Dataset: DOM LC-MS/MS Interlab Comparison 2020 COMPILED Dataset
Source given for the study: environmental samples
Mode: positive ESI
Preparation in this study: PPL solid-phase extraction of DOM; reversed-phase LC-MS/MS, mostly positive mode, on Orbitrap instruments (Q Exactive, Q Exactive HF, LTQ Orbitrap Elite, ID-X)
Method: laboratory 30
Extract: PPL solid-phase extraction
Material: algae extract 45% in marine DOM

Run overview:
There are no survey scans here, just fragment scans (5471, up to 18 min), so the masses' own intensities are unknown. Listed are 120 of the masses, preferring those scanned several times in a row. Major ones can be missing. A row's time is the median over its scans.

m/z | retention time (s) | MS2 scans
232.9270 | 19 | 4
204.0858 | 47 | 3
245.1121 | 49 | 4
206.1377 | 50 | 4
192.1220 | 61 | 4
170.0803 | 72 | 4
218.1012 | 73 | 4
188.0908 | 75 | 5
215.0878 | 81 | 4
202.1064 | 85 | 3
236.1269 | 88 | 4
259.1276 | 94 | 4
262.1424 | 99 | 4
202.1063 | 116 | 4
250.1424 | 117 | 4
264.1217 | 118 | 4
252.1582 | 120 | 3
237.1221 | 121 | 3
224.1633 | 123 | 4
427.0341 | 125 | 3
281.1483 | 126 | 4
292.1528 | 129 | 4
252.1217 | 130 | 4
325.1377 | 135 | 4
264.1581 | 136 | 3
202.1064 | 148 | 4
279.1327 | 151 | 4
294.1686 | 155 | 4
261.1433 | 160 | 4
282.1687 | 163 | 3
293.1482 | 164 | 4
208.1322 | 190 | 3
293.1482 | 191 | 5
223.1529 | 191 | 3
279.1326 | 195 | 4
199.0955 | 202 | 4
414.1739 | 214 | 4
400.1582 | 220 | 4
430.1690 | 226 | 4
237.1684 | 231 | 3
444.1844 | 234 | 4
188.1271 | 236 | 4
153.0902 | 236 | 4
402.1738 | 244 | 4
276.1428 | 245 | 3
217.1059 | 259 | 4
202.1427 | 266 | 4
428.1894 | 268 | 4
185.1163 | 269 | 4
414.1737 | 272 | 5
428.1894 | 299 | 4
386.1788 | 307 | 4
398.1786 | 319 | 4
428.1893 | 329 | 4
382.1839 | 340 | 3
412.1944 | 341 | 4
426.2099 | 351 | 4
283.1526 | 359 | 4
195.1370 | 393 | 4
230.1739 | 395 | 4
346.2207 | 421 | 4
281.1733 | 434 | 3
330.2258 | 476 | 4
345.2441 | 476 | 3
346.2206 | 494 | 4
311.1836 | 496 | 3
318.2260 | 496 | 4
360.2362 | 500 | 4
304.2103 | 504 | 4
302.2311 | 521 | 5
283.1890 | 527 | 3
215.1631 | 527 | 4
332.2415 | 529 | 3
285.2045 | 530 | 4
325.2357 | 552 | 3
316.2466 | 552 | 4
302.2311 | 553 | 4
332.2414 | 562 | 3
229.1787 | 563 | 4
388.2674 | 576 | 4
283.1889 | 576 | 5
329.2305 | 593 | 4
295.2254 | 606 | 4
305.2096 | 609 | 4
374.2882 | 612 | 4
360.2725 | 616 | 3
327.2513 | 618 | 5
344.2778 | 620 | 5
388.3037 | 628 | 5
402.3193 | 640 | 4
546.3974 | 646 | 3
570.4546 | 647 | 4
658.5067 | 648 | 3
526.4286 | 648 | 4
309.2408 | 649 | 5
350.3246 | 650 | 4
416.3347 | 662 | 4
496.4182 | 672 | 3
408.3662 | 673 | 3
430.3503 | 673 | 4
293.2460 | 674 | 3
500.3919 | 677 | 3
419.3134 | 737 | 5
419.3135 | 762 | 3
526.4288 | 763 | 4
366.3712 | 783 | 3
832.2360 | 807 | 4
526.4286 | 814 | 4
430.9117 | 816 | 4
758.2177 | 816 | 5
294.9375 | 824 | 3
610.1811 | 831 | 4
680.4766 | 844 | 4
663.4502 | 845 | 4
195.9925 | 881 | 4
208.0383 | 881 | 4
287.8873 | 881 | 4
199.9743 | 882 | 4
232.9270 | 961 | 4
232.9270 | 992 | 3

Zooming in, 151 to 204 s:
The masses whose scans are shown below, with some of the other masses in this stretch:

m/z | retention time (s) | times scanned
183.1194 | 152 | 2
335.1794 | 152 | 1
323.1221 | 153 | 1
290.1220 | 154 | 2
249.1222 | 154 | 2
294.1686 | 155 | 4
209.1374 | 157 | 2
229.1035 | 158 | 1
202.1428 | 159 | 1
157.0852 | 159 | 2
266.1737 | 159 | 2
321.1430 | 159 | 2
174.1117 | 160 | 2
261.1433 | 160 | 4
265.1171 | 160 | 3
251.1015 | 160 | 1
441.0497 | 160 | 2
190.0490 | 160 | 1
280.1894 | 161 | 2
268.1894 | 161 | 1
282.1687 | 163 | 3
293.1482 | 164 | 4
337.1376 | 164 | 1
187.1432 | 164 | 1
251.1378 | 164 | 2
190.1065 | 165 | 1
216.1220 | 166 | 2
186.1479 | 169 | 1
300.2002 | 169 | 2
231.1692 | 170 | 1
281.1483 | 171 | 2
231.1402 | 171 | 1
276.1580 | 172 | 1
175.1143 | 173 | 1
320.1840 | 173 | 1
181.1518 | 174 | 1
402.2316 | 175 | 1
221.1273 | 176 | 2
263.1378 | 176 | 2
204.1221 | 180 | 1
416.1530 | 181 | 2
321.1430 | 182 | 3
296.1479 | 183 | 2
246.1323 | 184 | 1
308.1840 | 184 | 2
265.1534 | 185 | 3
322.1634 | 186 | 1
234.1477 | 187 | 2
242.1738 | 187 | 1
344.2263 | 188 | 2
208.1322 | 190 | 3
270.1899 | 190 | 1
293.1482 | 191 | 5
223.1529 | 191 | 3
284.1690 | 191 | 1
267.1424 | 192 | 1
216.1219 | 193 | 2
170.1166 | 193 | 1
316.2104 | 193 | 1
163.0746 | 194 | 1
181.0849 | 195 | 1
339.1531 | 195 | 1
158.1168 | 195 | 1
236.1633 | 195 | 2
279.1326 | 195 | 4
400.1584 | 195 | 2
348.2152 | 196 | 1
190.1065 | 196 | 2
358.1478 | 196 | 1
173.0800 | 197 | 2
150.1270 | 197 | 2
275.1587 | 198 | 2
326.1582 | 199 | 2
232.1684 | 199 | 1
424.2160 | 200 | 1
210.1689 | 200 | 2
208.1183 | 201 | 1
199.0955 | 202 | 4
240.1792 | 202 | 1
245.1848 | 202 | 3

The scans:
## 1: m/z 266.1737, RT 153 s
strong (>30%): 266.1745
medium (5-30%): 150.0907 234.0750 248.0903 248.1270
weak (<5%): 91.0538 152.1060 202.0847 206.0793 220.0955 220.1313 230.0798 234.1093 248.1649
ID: Likely formula C15H23NO3 ([M+H]+, ion C15H24NO3+).

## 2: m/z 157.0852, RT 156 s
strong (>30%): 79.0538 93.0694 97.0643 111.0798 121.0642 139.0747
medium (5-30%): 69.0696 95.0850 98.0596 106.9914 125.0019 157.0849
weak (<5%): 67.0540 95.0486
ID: Ion formula C8H13O3+; adduct and structure open.
Annotated peaks:
157.0849 C8H13O3+ (precursor)
139.0747 C8H11O2+ (H2O lost)
121.0642 C8H9O+ (2 H2O lost)
111.0798 C7H11O+ (CH2O2 lost)
97.0643 C6H9O+ (C2H4O2 lost)
95.0850 C7H11+ (CH2O3 lost)
93.0694 C7H9+ (CH2O2 + H2O lost)
79.0538 C6H7+ (C2H6O3 lost)
69.0696 C5H9+ (C3H4O3 lost)

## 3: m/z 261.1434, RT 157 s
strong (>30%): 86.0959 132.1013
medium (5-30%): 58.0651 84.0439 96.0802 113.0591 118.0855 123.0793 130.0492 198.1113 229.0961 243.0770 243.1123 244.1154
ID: Likely formula C11H20N2O5 ([M+H]+, ion C11H21N2O5+). Class: Carboxylic acids and derivatives.
Annotated peaks:
198.1113 C10H16NO3+ (CH5NO2 lost)
132.1013 C6H14NO2+
130.0492 C5H8NO3+
123.0793 C8H11O+
118.0855 C5H12NO2+
113.0591 C6H9O2+
96.0802 C6H10N+
86.0959 C5H12N+
84.0439 C4H6NO+
58.0651 C3H8N+

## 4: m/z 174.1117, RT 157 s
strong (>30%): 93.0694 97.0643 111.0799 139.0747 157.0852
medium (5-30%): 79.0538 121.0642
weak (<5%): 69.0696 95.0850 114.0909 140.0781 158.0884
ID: Level 3: related to the [M+NH4]+ ion of gamma-Octanolactone, CCCCC1CCC(=O)O1, with +O -H2 (+13.9793 Da). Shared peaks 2, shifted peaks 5. Formula C8H12O3, [M+NH4]+. Probably CH2 oxidized to a carbonyl; the site is not known. Treat the relationship as a lead only.
Annotated peaks:
157.0852 C8H13O3+ (NH3 lost)
139.0747 C8H11O2+ (H2O + NH3 lost)
121.0642 C8H9O+ (2 H2O + NH3 lost)
111.0799 C7H11O+ (CH5NO2 lost)
97.0643 C6H9O+ (C2H7NO2 lost)
79.0538 C6H7+
69.0696 C5H9+

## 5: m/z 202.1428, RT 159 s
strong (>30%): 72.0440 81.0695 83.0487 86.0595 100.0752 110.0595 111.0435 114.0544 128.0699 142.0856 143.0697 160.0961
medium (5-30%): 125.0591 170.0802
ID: Likely formula C10H19NO3 ([M+H]+, ion C10H20NO3+).
Annotated peaks:
160.0961 C7H14NO3+ (C3H6 lost)
143.0697 C7H11O3+ (C3H9N lost)
142.0856 C7H12NO2+ (C3H8O lost)
128.0699 C6H10NO2+ (C4H10O lost)
125.0591 C7H9O2+
114.0544 C5H8NO2+ (C5H12O lost)
111.0435 C6H7O2+
110.0595 C6H8NO+
100.0752 C5H10NO+
86.0595 C4H8NO+
83.0487 C5H7O+
81.0695 C6H9+
72.0440 C3H6NO+

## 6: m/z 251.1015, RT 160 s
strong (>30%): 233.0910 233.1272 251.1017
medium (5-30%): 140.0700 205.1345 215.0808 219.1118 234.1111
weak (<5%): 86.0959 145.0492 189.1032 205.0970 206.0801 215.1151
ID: Ion formula C12H15N2O4+; adduct and structure open.
Annotated peaks:
251.1017 C12H15N2O4+ (precursor)
233.0910 C12H13N2O3+ (H2O lost)
215.0808 C12H11N2O2+ (2 H2O lost)
140.0700 C7H10NO2+

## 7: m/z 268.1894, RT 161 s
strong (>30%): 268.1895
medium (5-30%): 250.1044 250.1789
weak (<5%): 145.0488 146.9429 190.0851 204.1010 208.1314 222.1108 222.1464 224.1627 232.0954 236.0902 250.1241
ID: Ion formula C15H26NO3+; adduct and structure open. This ion alone may not settle the call.

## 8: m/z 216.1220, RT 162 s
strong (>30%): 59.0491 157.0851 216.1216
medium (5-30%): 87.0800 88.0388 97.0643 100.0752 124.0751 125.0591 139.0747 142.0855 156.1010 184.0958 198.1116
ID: Likely formula C10H17NO4 ([M+H]+, ion C10H18NO4+).
Annotated peaks:
216.1216 C10H18NO4+ (precursor)
198.1116 C10H16NO3+ (H2O lost)
184.0958 C9H14NO3+ (CH4O lost)
157.0851 C8H13O3+ (C2H5NO lost)
156.1010 C8H14NO2+ (C2H4O2 lost)
142.0855 C7H12NO2+ (C3H6O2 lost)
139.0747 C8H11O2+ (C2H7NO2 lost)
125.0591 C7H9O2+ (C3H9NO2 lost)
124.0751 C7H10NO+ (C3H8O3 lost)
100.0752 C5H10NO+
97.0643 C6H9O+
88.0388 C3H6NO2+
87.0800 C5H11O+
59.0491 C3H7O+

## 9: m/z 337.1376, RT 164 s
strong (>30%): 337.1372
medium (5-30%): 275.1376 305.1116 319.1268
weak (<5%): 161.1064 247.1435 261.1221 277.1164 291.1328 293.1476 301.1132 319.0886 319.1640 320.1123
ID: Ion formula C16H21N2O6+; adduct and structure open.
Annotated peaks:
337.1372 C16H21N2O6+ (precursor)
319.1268 C16H19N2O5+ (H2O lost)
305.1116 C15H17N2O5+ (CH4O lost)
293.1476 C15H21N2O4+ (CO2 lost)
291.1328 C15H19N2O4+ (CH2O2 lost)
277.1164 C14H17N2O4+ (C2H4O2 lost)
275.1376 C15H19N2O3+ (CH2O3 lost)
261.1221 C14H17N2O3+ (C2H4O3 lost)
247.1435 C14H19N2O2+ (C2H2O4 lost)
161.1064 C10H13N2+

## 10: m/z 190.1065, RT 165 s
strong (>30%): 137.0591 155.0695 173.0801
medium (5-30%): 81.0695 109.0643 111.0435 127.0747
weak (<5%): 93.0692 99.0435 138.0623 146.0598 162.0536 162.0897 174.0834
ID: Ion formula C8H16NO4+; adduct and structure open.
Annotated peaks:
173.0801 C8H13O4+ (NH3 lost)
155.0695 C8H11O3+ (H2O + NH3 lost)
137.0591 C8H9O2+ (2 H2O + NH3 lost)
127.0747 C7H11O2+ (CH5NO2 lost)
111.0435 C6H7O2+
109.0643 C7H9O+
81.0695 C6H9+

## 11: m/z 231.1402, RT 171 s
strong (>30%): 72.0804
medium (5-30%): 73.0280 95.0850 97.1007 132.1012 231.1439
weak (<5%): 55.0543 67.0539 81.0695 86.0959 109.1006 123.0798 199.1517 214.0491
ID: Small ions: 132.1012 C6H14NO2+, 97.1007 C7H13+, 95.0850 C7H11+, 73.0280 C3H5O2+. No formula scored well. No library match.

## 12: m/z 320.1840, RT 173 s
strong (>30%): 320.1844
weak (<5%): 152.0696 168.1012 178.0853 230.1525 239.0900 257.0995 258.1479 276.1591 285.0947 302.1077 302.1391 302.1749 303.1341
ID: Tentative composition C18H26NO4+.
Annotated peaks:
320.1844 C18H26NO4+ (precursor)
258.1479 C16H20NO2+ (C2H6O2 lost)
230.1525 C15H20NO+ (C3H6O3 lost)
178.0853 C10H12NO2+
168.1012 C9H14NO2+
152.0696 C8H10NO2+

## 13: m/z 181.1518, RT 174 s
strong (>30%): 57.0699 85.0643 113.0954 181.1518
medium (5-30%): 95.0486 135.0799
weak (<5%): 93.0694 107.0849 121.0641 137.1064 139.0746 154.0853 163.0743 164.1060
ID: No formula scored well. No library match.

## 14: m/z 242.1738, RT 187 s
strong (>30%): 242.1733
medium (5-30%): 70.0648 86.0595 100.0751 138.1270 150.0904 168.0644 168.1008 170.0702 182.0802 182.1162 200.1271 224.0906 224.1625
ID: Tentative composition C13H24NO3+.
Annotated peaks:
242.1733 C13H24NO3+ (precursor)
224.1625 C13H22NO2+ (H2O lost)
200.1271 C10H18NO3+ (C3H6 lost)
182.1162 C10H16NO2+ (C3H8O lost)
168.1008 C9H14NO2+ (C4H10O lost)
138.1270 C9H16N+
100.0751 C5H10NO+
86.0595 C4H8NO+
70.0648 C4H8N+

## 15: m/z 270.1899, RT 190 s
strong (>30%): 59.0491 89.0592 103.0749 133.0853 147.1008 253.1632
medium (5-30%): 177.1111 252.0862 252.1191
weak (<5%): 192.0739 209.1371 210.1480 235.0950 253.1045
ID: Tentatively 2,5,8,11,14-Pentaoxahexadecan-16-ol, COCCOCCOCCOCCOCCO (C11H24O6, [M+NH4]+).
Possible structures for C11H24O6 [M+NH4]+ (probability):
2,5,8,11,14-Pentaoxahexadecan-16-ol, COCCOCCOCCOCCOCCO 0.64
other 0.36
Annotated peaks:
253.1632 C11H25O6+ (NH3 lost)
209.1371 C9H21O5+ (C2H7NO lost)
177.1111 C8H17O4+
147.1008 C7H15O3+
133.0853 C6H13O3+
103.0749 C5H11O2+
89.0592 C4H9O2+
59.0491 C3H7O+

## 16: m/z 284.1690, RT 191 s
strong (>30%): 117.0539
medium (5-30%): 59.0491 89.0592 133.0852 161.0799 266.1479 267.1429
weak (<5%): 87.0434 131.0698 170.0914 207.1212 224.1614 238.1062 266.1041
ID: Tentatively COC(=O)COCCOCCOCCOCCO (C11H22O7, [M+NH4]+). Class: Carboxylic acids and derivatives.
Possible structures for C11H22O7 [M+NH4]+ (probability):
COC(=O)COCCOCCOCCOCCO 0.68
other 0.32
Annotated peaks:
267.1429 C11H23O7+ (NH3 lost)
133.0852 C6H13O3+
117.0539 C5H9O3+
89.0592 C4H9O2+
59.0491 C3H7O+

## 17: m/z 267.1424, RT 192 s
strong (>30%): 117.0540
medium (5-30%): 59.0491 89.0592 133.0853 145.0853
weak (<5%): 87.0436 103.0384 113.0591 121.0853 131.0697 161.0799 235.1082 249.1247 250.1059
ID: Appears at about the same time as scan 16, and the two masses fit one molecule, C11H22O7, as [M+NH4]+ there and [M+H]+ here. The ion is then C11H23O7+.
Possible structures for C11H22O7 [M+H]+ (probability):
COC(=O)COCCOCCOCCOCCO 0.22
other 0.78
Annotated peaks:
145.0853 C7H13O3+
133.0853 C6H13O3+
117.0540 C5H9O3+
113.0591 C6H9O2+
89.0592 C4H9O2+
59.0491 C3H7O+

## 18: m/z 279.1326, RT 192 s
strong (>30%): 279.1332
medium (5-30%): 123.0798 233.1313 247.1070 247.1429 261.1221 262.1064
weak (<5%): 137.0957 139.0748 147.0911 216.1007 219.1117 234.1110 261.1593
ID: Tentative composition C14H19N2O4+.
Annotated peaks:
279.1332 C14H19N2O4+ (precursor)
262.1064 C14H16NO4+ (NH3 lost)
261.1221 C14H17N2O3+ (H2O lost)
247.1070 C13H15N2O3+ (CH4O lost)
234.1110 C13H16NO3+ (CH3NO lost)
219.1117 C12H15N2O2+ (C2H4O2 lost)
216.1007 C13H14NO2+ (CH5NO2 lost)
147.0911 C9H11N2+
139.0748 C8H11O2+
137.0957 C9H13O+
123.0798 C8H11O+

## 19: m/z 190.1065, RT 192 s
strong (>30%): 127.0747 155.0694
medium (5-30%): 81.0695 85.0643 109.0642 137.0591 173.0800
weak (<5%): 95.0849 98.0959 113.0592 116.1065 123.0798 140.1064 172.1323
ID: Ion formula C8H16NO4+; adduct and structure open.
Annotated peaks:
173.0800 C8H13O4+ (NH3 lost)
155.0694 C8H11O3+ (H2O + NH3 lost)
137.0591 C8H9O2+ (2 H2O + NH3 lost)
127.0747 C7H11O2+ (CH5NO2 lost)
109.0642 C7H9O+
85.0643 C5H9O+
81.0695 C6H9+

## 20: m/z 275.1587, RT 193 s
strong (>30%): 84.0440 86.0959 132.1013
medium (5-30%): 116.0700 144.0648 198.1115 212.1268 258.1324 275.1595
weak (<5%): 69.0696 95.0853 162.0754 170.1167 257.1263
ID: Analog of gamma-Glutamylleucine (CC(C)CC(NC(=O)CCC(N)C(=O)O)C(=O)O); mass difference +14.0157, +CH2. (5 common, 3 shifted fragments) So [M+H]+ of C12H22N2O5. Most simply one more CH2 (methylated form or homolog), position undetermined.
Annotated peaks:
275.1595 C12H23N2O5+ (precursor)
258.1324 C12H20NO5+ (NH3 lost)
212.1268 C11H18NO3+ (CH5NO2 lost)
198.1115 C10H16NO3+ (C2H7NO2 lost)
170.1167 C9H16NO2+
144.0648 C6H10NO3+
132.1013 C6H14NO2+
116.0700 C5H10NO2+
86.0959 C5H12N+
84.0440 C4H6NO+

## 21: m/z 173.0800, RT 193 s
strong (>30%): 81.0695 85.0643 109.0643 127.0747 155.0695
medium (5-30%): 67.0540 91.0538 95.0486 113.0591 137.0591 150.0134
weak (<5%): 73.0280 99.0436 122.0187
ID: Ion formula C8H13O4+; adduct and structure open. May be an in-source fragment.
Annotated peaks:
155.0695 C8H11O3+ (H2O lost)
137.0591 C8H9O2+ (2 H2O lost)
127.0747 C7H11O2+ (CH2O2 lost)
113.0591 C6H9O2+ (C2H4O2 lost)
109.0643 C7H9O+ (CH2O2 + H2O lost)
99.0436 C5H7O2+ (C3H6O2 lost)
95.0486 C6H7O+ (C2H6O3 lost)
91.0538 C7H7+
85.0643 C5H9O+ (C3H4O3 lost)
81.0695 C6H9+ (C2H4O4 lost)
67.0540 C5H7+

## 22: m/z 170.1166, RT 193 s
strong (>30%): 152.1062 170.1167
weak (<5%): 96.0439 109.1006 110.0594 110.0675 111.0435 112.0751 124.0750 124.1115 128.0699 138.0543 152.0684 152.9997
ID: Likely formula C9H15NO2 ([M+H]+, ion C9H16NO2+).
Annotated peaks:
170.1167 C9H16NO2+ (precursor)
152.1062 C9H14NO+ (H2O lost)
128.0699 C6H10NO2+ (C3H6 lost)
124.1115 C8H14N+ (CH2O2 lost)
124.0750 C7H10NO+ (C2H6O lost)
112.0751 C6H10NO+ (C3H6O lost)
111.0435 C6H7O2+ (C3H9N lost)
110.0594 C6H8NO+ (C3H8O lost)
109.1006 C8H13+ (CH3NO2 lost)
96.0439 C5H6NO+ (C4H10O lost)

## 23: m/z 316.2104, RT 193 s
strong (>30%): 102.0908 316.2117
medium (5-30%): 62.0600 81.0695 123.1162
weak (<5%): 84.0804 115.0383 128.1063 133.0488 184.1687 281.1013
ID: Likely formula C16H29NO5 ([M+H]+, ion C16H30NO5+). Class: Fatty Acyls.
Possible structures for C16H29NO5 [M+H]+ (probability):
COC(=O)CCC(=O)OCCN1C(C)(C)CC(O)CC1(C)C 0.10
CC1(C)CC(OC(=O)CCCC(=O)O)CC(C)(C)N1CCO (in silico) 0.03
COC(=O)CCC(=O)OC1CC(C)(C)N(CCO)C(C)(C)C1 (in silico) 0.03
other 0.84
Annotated peaks:
316.2117 C16H30NO5+ (precursor)
123.1162 C9H15+
102.0908 C5H12NO+
81.0695 C6H9+
62.0600 C2H8NO+

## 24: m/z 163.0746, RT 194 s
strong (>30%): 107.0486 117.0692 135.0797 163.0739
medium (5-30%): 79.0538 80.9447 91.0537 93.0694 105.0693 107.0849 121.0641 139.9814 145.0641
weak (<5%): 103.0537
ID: Ion formula C10H11O2+; adduct and structure open.
Annotated peaks:
163.0739 C10H11O2+ (precursor)
145.0641 C10H9O+ (H2O lost)
135.0797 C9H11O+ (CO lost)
121.0641 C8H9O+ (C2H2O lost)
117.0692 C9H9+ (CH2O2 lost)
107.0849 C8H11+ (C2O2 lost)
107.0486 C7H7O+ (C3H4O lost)
105.0693 C8H9+ (C2H2O2 lost)
103.0537 C8H7+ (C2H4O2 lost)
93.0694 C7H9+ (C3H2O2 lost)
91.0537 C7H7+ (C3H4O2 lost)
79.0538 C6H7+ (C4H4O2 lost)

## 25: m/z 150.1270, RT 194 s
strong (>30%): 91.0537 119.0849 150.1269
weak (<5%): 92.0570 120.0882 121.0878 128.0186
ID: Ion formula C10H16N+; adduct and structure open.
Annotated peaks:
150.1269 C10H16N+ (precursor)
119.0849 C9H11+ (CH5N lost)
91.0537 C7H7+ (C3H9N lost)

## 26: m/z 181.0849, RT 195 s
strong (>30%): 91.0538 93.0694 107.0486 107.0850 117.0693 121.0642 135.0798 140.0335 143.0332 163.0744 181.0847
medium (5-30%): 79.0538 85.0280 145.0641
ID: Ion formula C10H13O3+; adduct and structure open.
Annotated peaks:
181.0847 C10H13O3+ (precursor)
163.0744 C10H11O2+ (H2O lost)
145.0641 C10H9O+ (2 H2O lost)
135.0798 C9H11O+ (CH2O2 lost)
121.0642 C8H9O+ (C2H4O2 lost)
117.0693 C9H9+ (CH2O2 + H2O lost)
107.0850 C8H11+ (C2H2O3 lost)
107.0486 C7H7O+ (C3H6O2 lost)
93.0694 C7H9+ (C3H4O3 lost)
91.0538 C7H7+ (C3H6O3 lost)
85.0280 C4H5O2+ (C6H8O lost)
79.0538 C6H7+

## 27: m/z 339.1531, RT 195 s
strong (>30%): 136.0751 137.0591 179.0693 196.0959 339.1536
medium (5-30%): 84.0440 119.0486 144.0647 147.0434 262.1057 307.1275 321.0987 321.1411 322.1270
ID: Likely formula C16H22N2O6 ([M+H]+, ion C16H23N2O6+). Class: Carboxylic acids and derivatives.
Possible structures for C16H22N2O6 [M+H]+ (probability):
COC(=O)C(N)CCC(=O)NC(Cc1ccc(O)cc1)C(=O)OC 0.55
other 0.45
Annotated peaks:
339.1536 C16H23N2O6+ (precursor)
322.1270 C16H20NO6+ (NH3 lost)
307.1275 C15H19N2O5+ (CH4O lost)
262.1057 C14H16NO4+ (C2H7NO2 lost)
196.0959 C10H14NO3+
179.0693 C10H11O3+
147.0434 C9H7O2+
144.0647 C6H10NO3+
137.0591 C8H9O2+
136.0751 C8H10NO+
119.0486 C8H7O+
84.0440 C4H6NO+

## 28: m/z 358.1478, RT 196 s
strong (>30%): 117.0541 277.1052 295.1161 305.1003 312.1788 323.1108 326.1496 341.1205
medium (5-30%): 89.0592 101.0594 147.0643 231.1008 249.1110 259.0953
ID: Ion formula C16H24NO8+; adduct and structure open.
Annotated peaks:
341.1205 C16H21O8+ (NH3 lost)
323.1108 C16H19O7+ (H2O + NH3 lost)
305.1003 C16H17O6+ (2 H2O + NH3 lost)
295.1161 C15H19O6+ (CH5NO2 lost)
277.1052 C15H17O5+
259.0953 C15H15O4+
249.1110 C14H17O4+
231.1008 C14H15O3+
147.0643 C6H11O4+
117.0541 C5H9O3+
101.0594 C5H9O2+
89.0592 C4H9O2+

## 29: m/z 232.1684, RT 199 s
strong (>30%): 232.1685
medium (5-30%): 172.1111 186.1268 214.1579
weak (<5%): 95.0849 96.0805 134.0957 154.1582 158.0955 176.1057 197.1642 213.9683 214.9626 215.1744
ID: Likely formula C15H21NO ([M+H]+, ion C15H22NO+).
Annotated peaks:
232.1685 C15H22NO+ (precursor)
214.1579 C15H20N+ (H2O lost)
186.1268 C13H16N+ (C2H6O lost)
176.1057 C11H14NO+ (C4H8 lost)
172.1111 C12H14N+ (C3H8O lost)
158.0955 C11H12N+ (C4H10O lost)
134.0957 C9H12N+ (C6H10O lost)
95.0849 C7H11+

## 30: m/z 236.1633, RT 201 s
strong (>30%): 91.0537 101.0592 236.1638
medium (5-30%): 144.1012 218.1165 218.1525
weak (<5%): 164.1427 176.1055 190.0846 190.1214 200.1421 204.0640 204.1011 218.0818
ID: Ion formula C14H22NO2+; adduct and structure open.
Possible structures (probability):
benzyl-(4-methoxy-4-oxobutyl)-dimethylazanium, COC(=O)CCC[N+](C)(C)Cc1ccccc1 as [M]+ 0.24
5-(1-phenylpropan-2-ylamino)pentanoic acid, CC(Cc1ccccc1)NCCCCC(=O)O as [M+H]+ 0.05
other 0.71
Annotated peaks:
236.1638 C14H22NO2+ (precursor)
218.1525 C14H20NO+ (H2O lost)
190.1214 C12H16NO+ (C2H6O lost)
176.1055 C11H14NO+ (C3H8O lost)
164.1427 C11H18N+ (C3H4O2 lost)
144.1012 C7H14NO2+ (C7H8 lost)
101.0592 C5H9O2+
91.0537 C7H7+

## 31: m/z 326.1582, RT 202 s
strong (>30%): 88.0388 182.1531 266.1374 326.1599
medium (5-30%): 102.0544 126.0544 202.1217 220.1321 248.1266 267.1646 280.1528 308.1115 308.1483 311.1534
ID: Likely formula C16H23NO6 ([M+H]+, ion C16H24NO6+).
Annotated peaks:
326.1599 C16H24NO6+ (precursor)
308.1483 C16H22NO5+ (H2O lost)
280.1528 C15H22NO4+ (CH2O2 lost)
266.1374 C14H20NO4+ (C2H4O2 lost)
248.1266 C14H18NO3+ (C2H6O3 lost)
220.1321 C13H18NO2+
202.1217 C13H16NO+
182.1531 C11H20NO+
126.0544 C6H8NO2+
102.0544 C4H8NO2+
88.0388 C3H6NO2+

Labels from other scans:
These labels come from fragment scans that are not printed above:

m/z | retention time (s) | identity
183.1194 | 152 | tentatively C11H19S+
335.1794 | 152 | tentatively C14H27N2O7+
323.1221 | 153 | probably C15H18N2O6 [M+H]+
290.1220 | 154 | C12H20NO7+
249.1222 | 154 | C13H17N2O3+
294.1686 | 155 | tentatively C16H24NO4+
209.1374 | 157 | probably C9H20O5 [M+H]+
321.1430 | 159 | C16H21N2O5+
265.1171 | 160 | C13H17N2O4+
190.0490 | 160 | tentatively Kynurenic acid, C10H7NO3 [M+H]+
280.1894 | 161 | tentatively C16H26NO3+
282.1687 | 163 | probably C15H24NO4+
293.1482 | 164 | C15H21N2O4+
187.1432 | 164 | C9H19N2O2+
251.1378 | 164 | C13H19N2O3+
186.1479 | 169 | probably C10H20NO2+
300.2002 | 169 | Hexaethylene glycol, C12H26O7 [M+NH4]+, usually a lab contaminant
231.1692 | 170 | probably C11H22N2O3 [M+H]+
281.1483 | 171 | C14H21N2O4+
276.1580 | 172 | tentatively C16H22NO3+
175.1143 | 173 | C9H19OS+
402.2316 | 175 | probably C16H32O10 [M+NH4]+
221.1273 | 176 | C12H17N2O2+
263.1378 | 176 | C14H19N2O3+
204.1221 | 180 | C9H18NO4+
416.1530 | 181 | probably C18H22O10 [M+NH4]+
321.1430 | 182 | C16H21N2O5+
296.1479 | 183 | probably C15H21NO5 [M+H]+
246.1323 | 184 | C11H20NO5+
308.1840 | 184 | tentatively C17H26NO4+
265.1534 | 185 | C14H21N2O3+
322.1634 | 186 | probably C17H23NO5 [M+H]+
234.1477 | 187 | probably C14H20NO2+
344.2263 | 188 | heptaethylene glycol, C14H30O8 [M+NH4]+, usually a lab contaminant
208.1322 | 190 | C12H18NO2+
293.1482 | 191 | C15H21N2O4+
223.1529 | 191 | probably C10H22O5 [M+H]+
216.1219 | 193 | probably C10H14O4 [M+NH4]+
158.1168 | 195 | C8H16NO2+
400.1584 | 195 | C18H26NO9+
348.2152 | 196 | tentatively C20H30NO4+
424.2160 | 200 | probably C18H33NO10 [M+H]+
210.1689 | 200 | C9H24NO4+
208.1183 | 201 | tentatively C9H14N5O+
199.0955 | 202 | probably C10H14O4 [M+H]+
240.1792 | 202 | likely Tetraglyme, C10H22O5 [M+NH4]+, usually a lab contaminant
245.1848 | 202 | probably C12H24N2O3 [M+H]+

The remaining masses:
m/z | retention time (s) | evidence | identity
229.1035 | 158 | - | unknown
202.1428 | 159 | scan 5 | probably C10H19NO3 [M+H]+
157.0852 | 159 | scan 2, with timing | probably [M+H]+ of the molecule that gives 174.1117 (C8H12O3)
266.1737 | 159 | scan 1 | probably C15H23NO3 [M+H]+
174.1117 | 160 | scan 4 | probably C8H12O3 [M+NH4]+
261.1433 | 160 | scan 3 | probably C11H20N2O5 [M+H]+
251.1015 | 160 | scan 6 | C12H15N2O4+
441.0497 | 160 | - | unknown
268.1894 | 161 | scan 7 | probably C15H26NO3+
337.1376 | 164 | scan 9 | C16H21N2O6+
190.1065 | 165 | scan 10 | C8H16NO4+
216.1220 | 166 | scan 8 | probably C10H17NO4 [M+H]+
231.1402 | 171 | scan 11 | unknown
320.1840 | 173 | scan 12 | tentatively C18H26NO4+
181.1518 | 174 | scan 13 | unknown
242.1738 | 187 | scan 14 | tentatively C13H24NO3+
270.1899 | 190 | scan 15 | tentatively 2,5,8,11,14-Pentaoxahexadecan-16-ol, C11H24O6 [M+NH4]+, usually a lab contaminant
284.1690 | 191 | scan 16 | tentatively COC(=O)COCCOCCOCCOCCO, C11H22O7 [M+NH4]+, usually a lab contaminant
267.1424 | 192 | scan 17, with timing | probably [M+H]+ of the molecule that gives 284.1690 (tentatively COC(=O)COCCOCCOCCOCCO), usually a lab contaminant
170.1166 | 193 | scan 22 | probably C9H15NO2 [M+H]+
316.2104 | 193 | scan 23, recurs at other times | probably C16H29NO5 [M+H]+ (perhaps background, or a peak's tail)
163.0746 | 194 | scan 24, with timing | probably [M+H-2H2O]+ of the molecule that gives 216.1219 (C10H14O4)
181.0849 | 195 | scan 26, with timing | probably [M+H-H2O]+ of the molecule that gives 216.1219 (C10H14O4)
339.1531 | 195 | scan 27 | probably C16H22N2O6 [M+H]+
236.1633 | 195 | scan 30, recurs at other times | C14H22NO2+ (perhaps background, or a peak's tail)
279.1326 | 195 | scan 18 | tentatively C14H19N2O4+
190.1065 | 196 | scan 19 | C8H16NO4+
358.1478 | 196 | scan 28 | C16H24NO8+
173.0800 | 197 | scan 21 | C8H13O4+
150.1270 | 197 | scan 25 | C10H16N+
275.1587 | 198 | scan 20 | probably C12H22N2O5 [M+H]+
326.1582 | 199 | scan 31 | probably C16H23NO6 [M+H]+
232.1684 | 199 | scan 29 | probably C15H21NO [M+H]+

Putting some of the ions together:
- At 160 s, 2 masses probably come from one molecule, C8H12O3: 174.1117 [M+NH4]+ and 157.0852 [M+H]+.
- At 191 s, 2 masses probably come from one molecule, tentatively COC(=O)COCCOCCOCCOCCO (C11H22O7), usually a lab contaminant: 284.1690 [M+NH4]+ and 267.1424 [M+H]+.
- At 193 s, 3 masses probably come from one molecule, C10H14O4: 216.1219 [M+NH4]+, 181.0849 [M+H-H2O]+ and 163.0746 [M+H-2H2O]+.